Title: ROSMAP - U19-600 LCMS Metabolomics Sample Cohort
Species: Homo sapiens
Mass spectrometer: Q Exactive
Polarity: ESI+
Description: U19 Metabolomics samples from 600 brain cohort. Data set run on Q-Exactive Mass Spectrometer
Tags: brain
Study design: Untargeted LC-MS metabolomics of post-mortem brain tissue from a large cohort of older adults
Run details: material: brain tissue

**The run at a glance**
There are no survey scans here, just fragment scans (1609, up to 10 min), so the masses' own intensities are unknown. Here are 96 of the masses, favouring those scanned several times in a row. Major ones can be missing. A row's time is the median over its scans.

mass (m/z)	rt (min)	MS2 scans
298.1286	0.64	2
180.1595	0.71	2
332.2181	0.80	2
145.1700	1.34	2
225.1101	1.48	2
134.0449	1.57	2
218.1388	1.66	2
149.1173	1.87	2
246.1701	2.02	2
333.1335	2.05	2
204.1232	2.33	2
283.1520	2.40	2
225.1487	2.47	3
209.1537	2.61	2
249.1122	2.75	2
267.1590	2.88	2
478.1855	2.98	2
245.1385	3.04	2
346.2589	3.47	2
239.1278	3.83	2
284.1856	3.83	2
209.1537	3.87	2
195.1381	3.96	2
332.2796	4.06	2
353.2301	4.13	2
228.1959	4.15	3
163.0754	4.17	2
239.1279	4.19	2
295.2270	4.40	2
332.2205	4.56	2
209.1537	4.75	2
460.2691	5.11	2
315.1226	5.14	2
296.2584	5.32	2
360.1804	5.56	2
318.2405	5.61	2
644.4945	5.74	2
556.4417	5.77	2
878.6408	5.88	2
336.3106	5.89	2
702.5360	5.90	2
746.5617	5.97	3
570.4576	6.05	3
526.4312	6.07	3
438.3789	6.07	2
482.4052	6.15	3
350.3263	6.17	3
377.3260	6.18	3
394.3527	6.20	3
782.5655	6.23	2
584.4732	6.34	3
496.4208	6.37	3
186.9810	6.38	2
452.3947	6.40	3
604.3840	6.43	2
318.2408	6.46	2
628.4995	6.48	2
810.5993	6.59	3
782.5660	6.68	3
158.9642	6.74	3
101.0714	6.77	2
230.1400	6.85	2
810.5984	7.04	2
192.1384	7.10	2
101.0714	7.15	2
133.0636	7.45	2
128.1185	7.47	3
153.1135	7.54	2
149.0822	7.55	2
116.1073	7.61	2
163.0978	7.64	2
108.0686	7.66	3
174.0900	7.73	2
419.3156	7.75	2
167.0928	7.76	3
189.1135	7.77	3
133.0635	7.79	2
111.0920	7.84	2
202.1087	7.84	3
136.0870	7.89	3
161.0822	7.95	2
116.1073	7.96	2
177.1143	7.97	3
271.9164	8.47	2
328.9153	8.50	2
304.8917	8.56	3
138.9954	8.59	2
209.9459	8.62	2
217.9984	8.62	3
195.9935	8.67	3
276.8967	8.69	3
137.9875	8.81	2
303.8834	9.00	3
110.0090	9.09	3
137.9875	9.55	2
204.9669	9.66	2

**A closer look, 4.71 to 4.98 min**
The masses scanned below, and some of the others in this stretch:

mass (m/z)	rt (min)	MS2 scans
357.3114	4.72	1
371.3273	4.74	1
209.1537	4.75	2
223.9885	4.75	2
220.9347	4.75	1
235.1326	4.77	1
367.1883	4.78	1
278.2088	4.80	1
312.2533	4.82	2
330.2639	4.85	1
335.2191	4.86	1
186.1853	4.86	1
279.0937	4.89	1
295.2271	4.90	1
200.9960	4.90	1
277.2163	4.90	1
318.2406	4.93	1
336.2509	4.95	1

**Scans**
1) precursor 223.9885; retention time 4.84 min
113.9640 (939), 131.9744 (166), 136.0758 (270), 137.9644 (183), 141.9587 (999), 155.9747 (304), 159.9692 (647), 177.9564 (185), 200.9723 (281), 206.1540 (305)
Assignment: Likely inorganic or metal-containing ion. Confidence 0.80.

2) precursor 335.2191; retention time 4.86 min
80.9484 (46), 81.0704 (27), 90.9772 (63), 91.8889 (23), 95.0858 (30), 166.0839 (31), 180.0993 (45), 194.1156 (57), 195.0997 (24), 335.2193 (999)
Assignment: Ion formula C18H32NaO4+; adduct and structure open. A better scan would help confirm this.

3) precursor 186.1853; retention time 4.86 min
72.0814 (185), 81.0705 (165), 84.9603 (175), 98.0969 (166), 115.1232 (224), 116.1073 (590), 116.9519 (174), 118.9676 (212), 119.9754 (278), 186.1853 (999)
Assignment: C11H24NO+; most likely C11H23NO as [M+H]+. No structure assigned.

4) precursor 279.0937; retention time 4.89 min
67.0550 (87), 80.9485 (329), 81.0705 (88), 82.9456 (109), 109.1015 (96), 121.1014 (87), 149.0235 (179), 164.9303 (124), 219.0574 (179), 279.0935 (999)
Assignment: Ion formula probably C18H16OP+. A better scan would help confirm this.

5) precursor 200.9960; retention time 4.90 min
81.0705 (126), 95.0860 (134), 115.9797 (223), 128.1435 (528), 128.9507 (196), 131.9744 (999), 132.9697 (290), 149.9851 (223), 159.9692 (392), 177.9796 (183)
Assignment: Likely inorganic or metal-containing ion. Confidence 0.80.

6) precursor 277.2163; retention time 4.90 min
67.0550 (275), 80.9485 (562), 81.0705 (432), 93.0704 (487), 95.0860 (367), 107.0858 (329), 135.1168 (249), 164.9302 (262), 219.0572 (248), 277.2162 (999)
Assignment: Ion formula C18H29O2+; adduct and structure open. May be an in-source fragment. Confidence 1.00.
Peak assignments:
277.2162 = C18H29O2+ precursor
135.1168 = C10H15+
107.0858 = C8H11+
95.0860 = C7H11+
93.0704 = C7H9+
81.0705 = C6H9+
67.0550 = C5H7+

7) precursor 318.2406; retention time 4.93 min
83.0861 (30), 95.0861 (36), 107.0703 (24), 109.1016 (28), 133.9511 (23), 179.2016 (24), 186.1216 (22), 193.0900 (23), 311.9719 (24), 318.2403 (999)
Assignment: Ion formula C18H33NNaO2+; adduct and structure open. Another ion of the same compound would help confirm this.

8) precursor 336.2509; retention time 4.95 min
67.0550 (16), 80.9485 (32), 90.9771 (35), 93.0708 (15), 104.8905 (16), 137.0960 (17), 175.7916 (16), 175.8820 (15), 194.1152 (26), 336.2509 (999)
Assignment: Ion formula probably C18H35NNaO3+. A better scan would help confirm this.

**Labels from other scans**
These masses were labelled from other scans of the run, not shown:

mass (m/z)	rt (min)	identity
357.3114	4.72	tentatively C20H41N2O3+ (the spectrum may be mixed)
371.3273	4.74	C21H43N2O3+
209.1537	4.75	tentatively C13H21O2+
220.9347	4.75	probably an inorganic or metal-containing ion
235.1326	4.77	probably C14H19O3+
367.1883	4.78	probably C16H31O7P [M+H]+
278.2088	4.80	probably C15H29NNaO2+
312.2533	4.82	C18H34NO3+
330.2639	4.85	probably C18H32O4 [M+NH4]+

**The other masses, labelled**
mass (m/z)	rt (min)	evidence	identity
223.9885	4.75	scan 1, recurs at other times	probably an inorganic or metal-containing ion (perhaps background, or a peak's tail)
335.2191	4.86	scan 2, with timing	probably [M+Na]+ of the molecule that gives 330.2639 (C18H32O4)
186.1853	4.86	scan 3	probably C11H23NO [M+H]+
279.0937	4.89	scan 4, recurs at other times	tentatively C18H16OP+ (perhaps background, or a peak's tail)
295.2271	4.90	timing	probably [M+H-H2O]+ of the molecule that gives 330.2639 (C18H32O4)
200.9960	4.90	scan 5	probably an inorganic or metal-containing ion
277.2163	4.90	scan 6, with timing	probably [M+H-2H2O]+ of the molecule that gives 330.2639 (C18H32O4)
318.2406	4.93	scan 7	probably C18H33NNaO2+
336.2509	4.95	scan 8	tentatively C18H35NNaO3+

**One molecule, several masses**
- At 4.85 min, 4 masses probably come from one molecule, C18H32O4: 330.2639 [M+NH4]+, 335.2191 [M+Na]+, 295.2271 [M+H-H2O]+ and 277.2163 [M+H-2H2O]+.